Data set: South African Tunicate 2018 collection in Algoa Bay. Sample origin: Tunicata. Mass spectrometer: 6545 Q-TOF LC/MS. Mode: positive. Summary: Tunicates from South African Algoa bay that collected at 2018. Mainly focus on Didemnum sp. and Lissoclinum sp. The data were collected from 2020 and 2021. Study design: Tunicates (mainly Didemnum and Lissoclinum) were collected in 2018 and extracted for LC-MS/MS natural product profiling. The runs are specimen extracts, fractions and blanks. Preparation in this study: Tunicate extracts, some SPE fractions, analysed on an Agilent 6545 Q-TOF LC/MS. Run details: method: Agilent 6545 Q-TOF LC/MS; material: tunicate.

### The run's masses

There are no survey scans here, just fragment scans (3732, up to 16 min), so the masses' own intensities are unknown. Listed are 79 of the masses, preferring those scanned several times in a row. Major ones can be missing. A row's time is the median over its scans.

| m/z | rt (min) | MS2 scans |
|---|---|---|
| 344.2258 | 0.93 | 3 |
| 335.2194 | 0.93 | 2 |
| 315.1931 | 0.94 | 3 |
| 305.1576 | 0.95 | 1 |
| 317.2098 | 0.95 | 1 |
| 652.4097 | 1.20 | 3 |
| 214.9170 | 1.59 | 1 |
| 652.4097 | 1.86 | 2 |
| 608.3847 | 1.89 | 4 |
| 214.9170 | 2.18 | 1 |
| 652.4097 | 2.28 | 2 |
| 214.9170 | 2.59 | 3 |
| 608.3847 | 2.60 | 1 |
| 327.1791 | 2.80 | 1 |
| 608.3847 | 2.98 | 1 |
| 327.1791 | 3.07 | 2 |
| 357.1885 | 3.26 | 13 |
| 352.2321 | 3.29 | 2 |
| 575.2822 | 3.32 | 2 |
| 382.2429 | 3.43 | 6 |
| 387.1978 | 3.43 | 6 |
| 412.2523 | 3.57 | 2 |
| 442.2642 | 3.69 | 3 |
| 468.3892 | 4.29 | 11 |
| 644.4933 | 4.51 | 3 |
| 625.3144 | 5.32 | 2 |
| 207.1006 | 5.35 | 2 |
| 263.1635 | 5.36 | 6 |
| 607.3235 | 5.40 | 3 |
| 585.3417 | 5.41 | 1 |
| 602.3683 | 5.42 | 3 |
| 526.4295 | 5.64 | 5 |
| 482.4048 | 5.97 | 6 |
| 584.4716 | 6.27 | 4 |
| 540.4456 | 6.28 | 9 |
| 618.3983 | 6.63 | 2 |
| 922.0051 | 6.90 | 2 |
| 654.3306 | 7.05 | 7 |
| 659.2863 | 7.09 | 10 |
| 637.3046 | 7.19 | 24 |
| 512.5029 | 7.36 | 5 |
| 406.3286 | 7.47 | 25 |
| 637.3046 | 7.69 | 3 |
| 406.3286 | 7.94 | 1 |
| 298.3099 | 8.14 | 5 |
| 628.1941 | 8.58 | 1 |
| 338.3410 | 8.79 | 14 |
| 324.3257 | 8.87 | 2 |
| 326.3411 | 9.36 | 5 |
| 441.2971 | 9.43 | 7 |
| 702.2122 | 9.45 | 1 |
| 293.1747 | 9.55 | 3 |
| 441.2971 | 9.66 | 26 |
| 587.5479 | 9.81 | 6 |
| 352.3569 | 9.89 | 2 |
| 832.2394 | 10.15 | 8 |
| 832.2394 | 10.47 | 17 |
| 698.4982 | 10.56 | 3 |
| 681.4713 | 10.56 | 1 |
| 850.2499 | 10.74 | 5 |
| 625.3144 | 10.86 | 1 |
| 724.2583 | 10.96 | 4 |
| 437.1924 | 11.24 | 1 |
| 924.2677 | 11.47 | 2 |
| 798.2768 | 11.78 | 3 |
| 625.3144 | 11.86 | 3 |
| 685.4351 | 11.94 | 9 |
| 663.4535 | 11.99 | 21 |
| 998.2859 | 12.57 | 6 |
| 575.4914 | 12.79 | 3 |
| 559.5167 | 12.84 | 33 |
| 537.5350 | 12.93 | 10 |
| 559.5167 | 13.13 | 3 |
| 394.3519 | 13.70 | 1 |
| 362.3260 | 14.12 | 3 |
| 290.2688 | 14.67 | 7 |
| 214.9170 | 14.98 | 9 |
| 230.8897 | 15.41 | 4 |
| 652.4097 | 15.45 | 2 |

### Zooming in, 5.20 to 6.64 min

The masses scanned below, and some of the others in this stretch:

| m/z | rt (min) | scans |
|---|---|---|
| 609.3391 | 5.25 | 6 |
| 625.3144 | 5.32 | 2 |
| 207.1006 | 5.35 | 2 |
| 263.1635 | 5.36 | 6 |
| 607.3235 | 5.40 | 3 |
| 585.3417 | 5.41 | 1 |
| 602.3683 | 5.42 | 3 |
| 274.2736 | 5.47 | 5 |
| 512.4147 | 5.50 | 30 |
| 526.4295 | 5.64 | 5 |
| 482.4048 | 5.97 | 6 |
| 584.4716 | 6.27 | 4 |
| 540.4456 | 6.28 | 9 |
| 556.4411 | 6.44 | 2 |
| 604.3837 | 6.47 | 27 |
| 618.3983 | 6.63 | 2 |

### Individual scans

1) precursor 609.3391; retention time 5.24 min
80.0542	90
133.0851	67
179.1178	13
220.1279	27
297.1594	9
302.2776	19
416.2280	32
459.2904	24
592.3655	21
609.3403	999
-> Ion formula probably C34H50NaO8+. A better scan would help confirm this.

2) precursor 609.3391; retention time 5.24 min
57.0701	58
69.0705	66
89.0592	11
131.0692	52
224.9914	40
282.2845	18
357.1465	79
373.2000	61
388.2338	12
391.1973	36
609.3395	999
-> Ion formula probably C34H50NaO8+. A better scan would help confirm this.
Annotated peaks: 609.3395 C34H50NaO8+ precursor; 131.0692 C6H11O3+; 69.0705 C5H9+; 57.0701 C4H9+

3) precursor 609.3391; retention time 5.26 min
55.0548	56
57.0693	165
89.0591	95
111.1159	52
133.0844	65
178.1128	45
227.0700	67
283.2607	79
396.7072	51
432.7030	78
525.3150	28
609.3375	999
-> Ion formula probably C34H50NaO8+. A better scan would help confirm this.
Annotated peaks: 609.3375 C34H50NaO8+ precursor; 227.0700 C14H11O3+; 111.1159 C8H15+; 57.0693 C4H9+; 55.0548 C4H7+

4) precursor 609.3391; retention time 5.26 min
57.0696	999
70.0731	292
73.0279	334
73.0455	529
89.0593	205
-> Ion formula probably C34H50NaO8+. A better scan would help confirm this.
Annotated peaks: 73.0279 C3H5O2+; 57.0696 C4H9+

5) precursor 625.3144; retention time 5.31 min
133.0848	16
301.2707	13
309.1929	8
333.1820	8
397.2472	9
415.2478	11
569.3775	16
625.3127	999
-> Ion formula probably C34H50KO8+. Another ion of the same compound would help confirm this.

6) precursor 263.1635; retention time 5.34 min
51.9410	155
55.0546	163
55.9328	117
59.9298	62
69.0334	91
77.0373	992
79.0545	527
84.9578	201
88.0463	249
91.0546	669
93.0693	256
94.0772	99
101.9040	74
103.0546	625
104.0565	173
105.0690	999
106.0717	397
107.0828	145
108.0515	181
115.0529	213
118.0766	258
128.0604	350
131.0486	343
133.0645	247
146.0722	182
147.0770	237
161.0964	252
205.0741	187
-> Likely formula C16H22O3 ([M+H]+, ion C16H23O3+). A better scan would help confirm this.
Annotated peaks: 161.0964 C11H13O+; 146.0722 C10H10O+•; 133.0645 C9H9O+; 131.0486 C9H7O+; 118.0766 C9H10+•; 105.0690 C8H9+; 103.0546 C8H7+; 93.0693 C7H9+; 91.0546 C7H7+; 79.0545 C6H7+; 69.0334 C4H5O+; 55.0546 C4H7+

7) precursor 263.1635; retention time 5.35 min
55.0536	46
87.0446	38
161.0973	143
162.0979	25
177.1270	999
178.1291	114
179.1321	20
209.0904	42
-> Composition C16H23O3+; not identified further. A better scan would help confirm this.
Annotated peaks: 177.1270 C12H17O+ (loss of C4H6O2); 55.0536 C4H7+

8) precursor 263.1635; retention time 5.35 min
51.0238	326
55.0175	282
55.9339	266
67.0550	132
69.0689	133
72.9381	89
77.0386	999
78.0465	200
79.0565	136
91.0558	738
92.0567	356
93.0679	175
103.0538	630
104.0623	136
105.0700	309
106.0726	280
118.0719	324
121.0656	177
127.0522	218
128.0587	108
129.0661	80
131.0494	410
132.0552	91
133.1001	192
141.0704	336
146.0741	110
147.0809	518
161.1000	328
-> Ion formula probably C16H23O3+.
Annotated peaks: 147.0809 C10H11O+; 141.0704 C11H9+; 131.0494 C9H7O+; 121.0656 C8H9O+; 105.0700 C8H9+; 104.0623 C8H8+•; 103.0538 C8H7+; 78.0465 C6H6+•; 77.0386 C6H5+; 69.0689 C5H9+; 67.0550 C5H7+; 55.0175 C3H3O+; 51.0238 C4H3+

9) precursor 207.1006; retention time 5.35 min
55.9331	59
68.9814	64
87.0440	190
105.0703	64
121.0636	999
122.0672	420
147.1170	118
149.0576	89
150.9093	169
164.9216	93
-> Ion formula probably C12H15O3+. A better scan would help confirm this.

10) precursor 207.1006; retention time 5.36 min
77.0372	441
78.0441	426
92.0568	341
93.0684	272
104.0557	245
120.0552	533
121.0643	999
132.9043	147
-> Ion formula probably C12H15O3+. A better scan would help confirm this.

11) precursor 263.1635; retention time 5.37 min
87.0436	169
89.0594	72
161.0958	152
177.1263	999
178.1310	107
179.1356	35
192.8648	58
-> Composition C16H23O3+; not identified further. A better scan would help confirm this.
Annotated peaks: 177.1263 C12H17O+ (loss of C4H6O2); 161.0958 C11H13O+; 87.0436 C4H7O2+

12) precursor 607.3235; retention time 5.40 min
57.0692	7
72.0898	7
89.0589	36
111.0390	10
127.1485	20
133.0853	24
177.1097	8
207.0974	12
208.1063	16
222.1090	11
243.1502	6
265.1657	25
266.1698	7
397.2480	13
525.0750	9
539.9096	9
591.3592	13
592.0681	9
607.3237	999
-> Tentatively Cc1cc(CCC(=O)OCCOCCOCCOC(=O)CCc2cc(C)c3c(c2)C(C)(C)C3O)cc(C(C)(C)C)c1O or a related isomer (C34H48O8, [M+Na]+). Another ion of the same compound would help confirm this.
Annotated peaks: 607.3237 C34H48NaO8+ precursor; 397.2480 C27H34NaO+; 265.1657 C12H25O6+; 127.1485 C9H19+; 57.0692 C4H9+

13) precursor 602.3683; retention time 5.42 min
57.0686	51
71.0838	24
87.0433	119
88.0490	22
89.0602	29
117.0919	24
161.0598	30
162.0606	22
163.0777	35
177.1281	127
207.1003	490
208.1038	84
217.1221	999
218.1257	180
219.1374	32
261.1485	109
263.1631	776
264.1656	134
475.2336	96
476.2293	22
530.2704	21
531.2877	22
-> Appears at about the same time as scan 12, and the two masses fit one molecule, C34H48O8, as [M+Na]+ there and [M+NH4]+ here. Tentatively Cc1cc(CCC(=O)OCCOCCOCCOC(=O)CCc2cc(C)c3c(c2)C(C)(C)C3O)cc(C(C)(C)C)c1O or a related isomer (C34H48O8, [M+NH4]+).
Annotated peaks: 475.2336 C26H35O8+; 263.1631 C16H23O3+; 261.1485 C16H21O3+; 217.1221 C14H17O2+; 177.1281 C12H17O+; 87.0433 C4H7O2+

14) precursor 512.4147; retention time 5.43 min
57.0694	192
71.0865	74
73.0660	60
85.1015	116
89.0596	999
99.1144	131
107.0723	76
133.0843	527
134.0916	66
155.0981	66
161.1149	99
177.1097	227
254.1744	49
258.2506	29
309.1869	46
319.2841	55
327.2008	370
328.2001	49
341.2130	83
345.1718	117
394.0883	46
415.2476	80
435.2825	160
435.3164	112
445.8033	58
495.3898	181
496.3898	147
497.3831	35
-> Likely formula C26H54O8 ([M+NH4]+, ion C26H58NO8+).
Annotated peaks: 495.3898 C26H55O8+ (loss of NH3); 327.2008 C14H31O8+; 319.2841 C18H39O4+; 254.1744 C14H24NO3+; 89.0596 C4H9O2+; 85.1015 C6H13+; 57.0694 C4H9+
Ranked candidates for C26H54O8 [M+NH4]+: Dodecylheptaglycol, CCCCCCCCCCCCOCCOCCOCCOCCOCCOCCOCCO (38%); not listed (62%)

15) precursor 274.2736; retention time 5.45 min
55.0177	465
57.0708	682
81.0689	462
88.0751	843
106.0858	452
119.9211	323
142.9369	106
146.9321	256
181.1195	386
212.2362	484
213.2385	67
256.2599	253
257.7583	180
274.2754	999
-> Tentatively Lauryldiethanolamine, CCCCCCCCCCCCN(CCO)CCO or a related isomer (C16H35NO2, [M+H]+).
Annotated peaks: 274.2754 C16H36NO2+ precursor; 212.2362 C14H30N+ (loss of C2H6O2); 106.0858 C4H12NO2+; 88.0751 C4H10NO+; 81.0689 C6H9+; 57.0708 C4H9+; 55.0177 C3H3O+
Ranked candidates: Lauryldiethanolamine, CCCCCCCCCCCCN(CCO)CCO as [M+H]+ (44%); Palmitic acid, CCCCCCCCCCCCCCCC(=O)O as [M+NH4]+ (15%); Methyl pentadecanoate, CCCCCCCCCCCCCCC(=O)OC as [M+NH4]+ (5%); not listed (36%)

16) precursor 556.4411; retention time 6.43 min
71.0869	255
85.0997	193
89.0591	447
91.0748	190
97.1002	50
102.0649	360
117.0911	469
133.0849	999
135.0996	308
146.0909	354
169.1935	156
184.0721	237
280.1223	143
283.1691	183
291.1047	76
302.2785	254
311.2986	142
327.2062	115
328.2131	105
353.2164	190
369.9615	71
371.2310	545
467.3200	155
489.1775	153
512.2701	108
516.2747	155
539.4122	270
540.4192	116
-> Likely formula C28H58O9 ([M+NH4]+, ion C28H62NO9+).

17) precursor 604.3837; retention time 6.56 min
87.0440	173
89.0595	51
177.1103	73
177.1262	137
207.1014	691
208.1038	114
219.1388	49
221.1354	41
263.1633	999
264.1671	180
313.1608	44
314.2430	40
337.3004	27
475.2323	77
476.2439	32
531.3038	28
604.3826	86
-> Likely Cc1cc(CCC(=O)OCCOCCOCCOC(=O)CCc2cc(C)c(O)c(C(C)(C)C)c2)cc(C(C)(C)C)c1O (C34H50O8, [M+NH4]+). Likely class: Benzene and substituted derivatives.
Annotated peaks: 604.3826 C34H54NO8+ precursor; 475.2323 C26H35O8+; 263.1633 C16H23O3+; 219.1388 C14H19O2+; 207.1014 C12H15O3+; 87.0440 C4H7O2+
Ranked candidates for C34H50O8 [M+NH4]+: Cc1cc(CCC(=O)OCCOCCOCCOC(=O)CCc2cc(C)c(O)c(C(C)(C)C)c2)cc(C(C)(C)C)c1O (73%); Cc1cc(O)c(C(C)(C)C)cc1CCC(=O)OCCOCCOCCOC(=O)CCc1cc(C(C)(C)C)c(O)cc1C (5%); not listed (22%)

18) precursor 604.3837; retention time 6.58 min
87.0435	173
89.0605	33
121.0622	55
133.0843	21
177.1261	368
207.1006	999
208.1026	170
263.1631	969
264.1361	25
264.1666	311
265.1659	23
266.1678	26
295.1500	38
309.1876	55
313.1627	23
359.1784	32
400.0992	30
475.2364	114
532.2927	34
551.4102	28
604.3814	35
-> Likely Cc1cc(CCC(=O)OCCOCCOCCOC(=O)CCc2cc(C)c(O)c(C(C)(C)C)c2)cc(C(C)(C)C)c1O (C34H50O8, [M+NH4]+). Likely class: Benzene and substituted derivatives.
Annotated peaks: 604.3814 C34H54NO8+ precursor; 263.1631 C16H23O3+; 207.1006 C12H15O3+; 87.0435 C4H7O2+
Ranked candidates for C34H50O8 [M+NH4]+: Cc1cc(CCC(=O)OCCOCCOCCOC(=O)CCc2cc(C)c(O)c(C(C)(C)C)c2)cc(C(C)(C)C)c1O (73%); Cc1cc(O)c(C(C)(C)C)cc1CCC(=O)OCCOCCOCCOC(=O)CCc1cc(C(C)(C)C)c(O)cc1C (5%); not listed (22%)

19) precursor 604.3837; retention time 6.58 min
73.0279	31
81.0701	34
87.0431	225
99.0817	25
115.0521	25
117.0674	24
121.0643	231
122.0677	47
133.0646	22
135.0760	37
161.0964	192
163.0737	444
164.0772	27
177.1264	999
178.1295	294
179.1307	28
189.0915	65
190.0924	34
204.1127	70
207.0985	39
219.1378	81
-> Likely Cc1cc(CCC(=O)OCCOCCOCCOC(=O)CCc2cc(C)c(O)c(C(C)(C)C)c2)cc(C(C)(C)C)c1O (C34H50O8, [M+NH4]+). Likely class: Benzene and substituted derivatives.
Annotated peaks: 219.1378 C14H19O2+; 189.0915 C12H13O2+; 177.1264 C12H17O+; 161.0964 C11H13O+; 121.0643 C8H9O+; 87.0431 C4H7O2+
Ranked candidates for C34H50O8 [M+NH4]+: Cc1cc(CCC(=O)OCCOCCOCCOC(=O)CCc2cc(C)c(O)c(C(C)(C)C)c2)cc(C(C)(C)C)c1O (71%); Cc1cc(CCC(=O)OCCOCCOCCOC(=O)CCc2cc(C)c(O)c(C(C)(C)C)c2)cc(CC(C)C)c1O (3%); not listed (26%)

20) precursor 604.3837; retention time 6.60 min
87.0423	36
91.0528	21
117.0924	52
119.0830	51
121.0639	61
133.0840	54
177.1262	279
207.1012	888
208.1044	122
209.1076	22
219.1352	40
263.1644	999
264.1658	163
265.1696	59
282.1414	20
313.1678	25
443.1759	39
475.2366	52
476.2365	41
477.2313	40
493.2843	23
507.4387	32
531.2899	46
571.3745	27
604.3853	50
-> Tentatively Cc1cc(CCC(=O)OCCOCCOCCOC(=O)CCc2cc(C)c(O)c(C(C)(C)C)c2)cc(C(C)(C)C)c1O or a related isomer (C34H50O8, [M+NH4]+). A better scan would help confirm this.
Annotated peaks: 604.3853 C34H54NO8+ precursor; 263.1644 C16H23O3+; 207.1012 C12H15O3+; 121.0639 C8H9O+
Ranked candidates for C34H50O8 [M+NH4]+: Cc1cc(CCC(=O)OCCOCCOCCOC(=O)CCc2cc(C)c(O)c(C(C)(C)C)c2)cc(C(C)(C)C)c1O (31%); not listed (69%)

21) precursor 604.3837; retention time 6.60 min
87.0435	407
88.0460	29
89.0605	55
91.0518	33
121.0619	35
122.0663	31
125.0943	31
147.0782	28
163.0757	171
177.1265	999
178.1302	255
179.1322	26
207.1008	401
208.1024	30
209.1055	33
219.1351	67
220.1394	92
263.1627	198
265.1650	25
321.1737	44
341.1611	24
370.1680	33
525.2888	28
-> Likely Cc1cc(CCC(=O)OCCOCCOCCOC(=O)CCc2cc(C)c(O)c(C(C)(C)C)c2)cc(C(C)(C)C)c1O (C34H50O8, [M+NH4]+). Likely class: Benzene and substituted derivatives.
Annotated peaks: 263.1627 C16H23O3+; 207.1008 C12H15O3+; 177.1265 C12H17O+; 163.0757 C10H11O2+; 87.0435 C4H7O2+
Ranked candidates for C34H50O8 [M+NH4]+: Cc1cc(CCC(=O)OCCOCCOCCOC(=O)CCc2cc(C)c(O)c(C(C)(C)C)c2)cc(C(C)(C)C)c1O (83%); not listed (17%)

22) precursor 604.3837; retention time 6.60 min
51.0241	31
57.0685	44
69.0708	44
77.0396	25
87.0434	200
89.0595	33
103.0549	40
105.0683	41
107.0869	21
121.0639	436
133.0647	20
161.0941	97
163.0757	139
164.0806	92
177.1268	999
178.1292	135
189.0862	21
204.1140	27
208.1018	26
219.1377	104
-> Likely Cc1cc(CCC(=O)OCCOCCOCCOC(=O)CCc2cc(C)c(O)c(C(C)(C)C)c2)cc(C(C)(C)C)c1O (C34H50O8, [M+NH4]+). Likely class: Benzene and substituted derivatives.
Annotated peaks: 219.1377 C14H19O2+; 177.1268 C12H17O+; 163.0757 C10H11O2+; 121.0639 C8H9O+; 103.0549 C8H7+; 87.0434 C4H7O2+; 69.0708 C5H9+
Ranked candidates for C34H50O8 [M+NH4]+: Cc1cc(CCC(=O)OCCOCCOCCOC(=O)CCc2cc(C)c(O)c(C(C)(C)C)c2)cc(C(C)(C)C)c1O (71%); Cc1cc(CCC(=O)OCCOCCOCCOC(=O)CCc2cc(C)c(O)c(C(C)(C)C)c2)cc(CC(C)C)c1O (3%); not listed (26%)

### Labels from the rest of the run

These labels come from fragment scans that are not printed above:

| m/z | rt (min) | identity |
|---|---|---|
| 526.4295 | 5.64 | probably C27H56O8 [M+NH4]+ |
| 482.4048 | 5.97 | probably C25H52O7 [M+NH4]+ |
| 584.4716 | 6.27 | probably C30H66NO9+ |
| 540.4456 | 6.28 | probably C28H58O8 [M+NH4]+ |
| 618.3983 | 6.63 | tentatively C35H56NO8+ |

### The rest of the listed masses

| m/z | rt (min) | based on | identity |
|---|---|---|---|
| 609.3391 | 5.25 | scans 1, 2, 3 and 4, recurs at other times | tentatively C34H50NaO8+ (perhaps background, or a peak's tail) |
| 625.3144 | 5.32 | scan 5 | tentatively C34H50KO8+ |
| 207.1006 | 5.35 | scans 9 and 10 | tentatively C12H15O3+ |
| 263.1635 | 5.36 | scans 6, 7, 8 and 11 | probably C16H22O3 [M+H]+ |
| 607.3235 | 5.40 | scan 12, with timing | probably [M+Na]+ of the molecule that gives 602.3683 (C34H48O8), usually a lab contaminant |
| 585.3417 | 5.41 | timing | probably [M+H]+ of the molecule that gives 602.3683 (C34H48O8), usually a lab contaminant |
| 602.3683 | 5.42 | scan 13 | tentatively Cc1cc(CCC(=O)OCCOCCOCCOC(=O)CCc2cc(C)c3c(c2)C(C)(C)C3O)cc(C(C)(C)C)c1O or an isomer, C34H48O8 [M+NH4]+, usually a lab contaminant |
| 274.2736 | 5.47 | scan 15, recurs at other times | tentatively Lauryldiethanolamine or an isomer, C16H35NO2 [M+H]+, usually a lab contaminant (perhaps background, or a peak's tail) |
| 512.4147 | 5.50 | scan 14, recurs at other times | probably C26H54O8 [M+NH4]+ (perhaps background, or a peak's tail) |
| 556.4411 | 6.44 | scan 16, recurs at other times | probably C28H58O9 [M+NH4]+ (perhaps background, or a peak's tail) |
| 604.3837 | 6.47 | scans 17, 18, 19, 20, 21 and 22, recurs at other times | likely Cc1cc(CCC(=O)OCCOCCOCCOC(=O)CCc2cc(C)c(O)c(C(C)(C)C)c2)cc(C(C)(C)C)c1O, C34H50O8 [M+NH4]+, usually a lab contaminant (perhaps background, or a peak's tail) |

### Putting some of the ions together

- At 5.42 min, 3 masses probably come from one molecule, tentatively Cc1cc(CCC(=O)OCCOCCOCCOC(=O)CCc2cc(C)c3c(c2)C(C)(C)C3O)cc(C(C)(C)C)c1O or an isomer (C34H48O8), usually a lab contaminant: 602.3683 [M+NH4]+, 585.3417 [M+H]+ and 607.3235 [M+Na]+.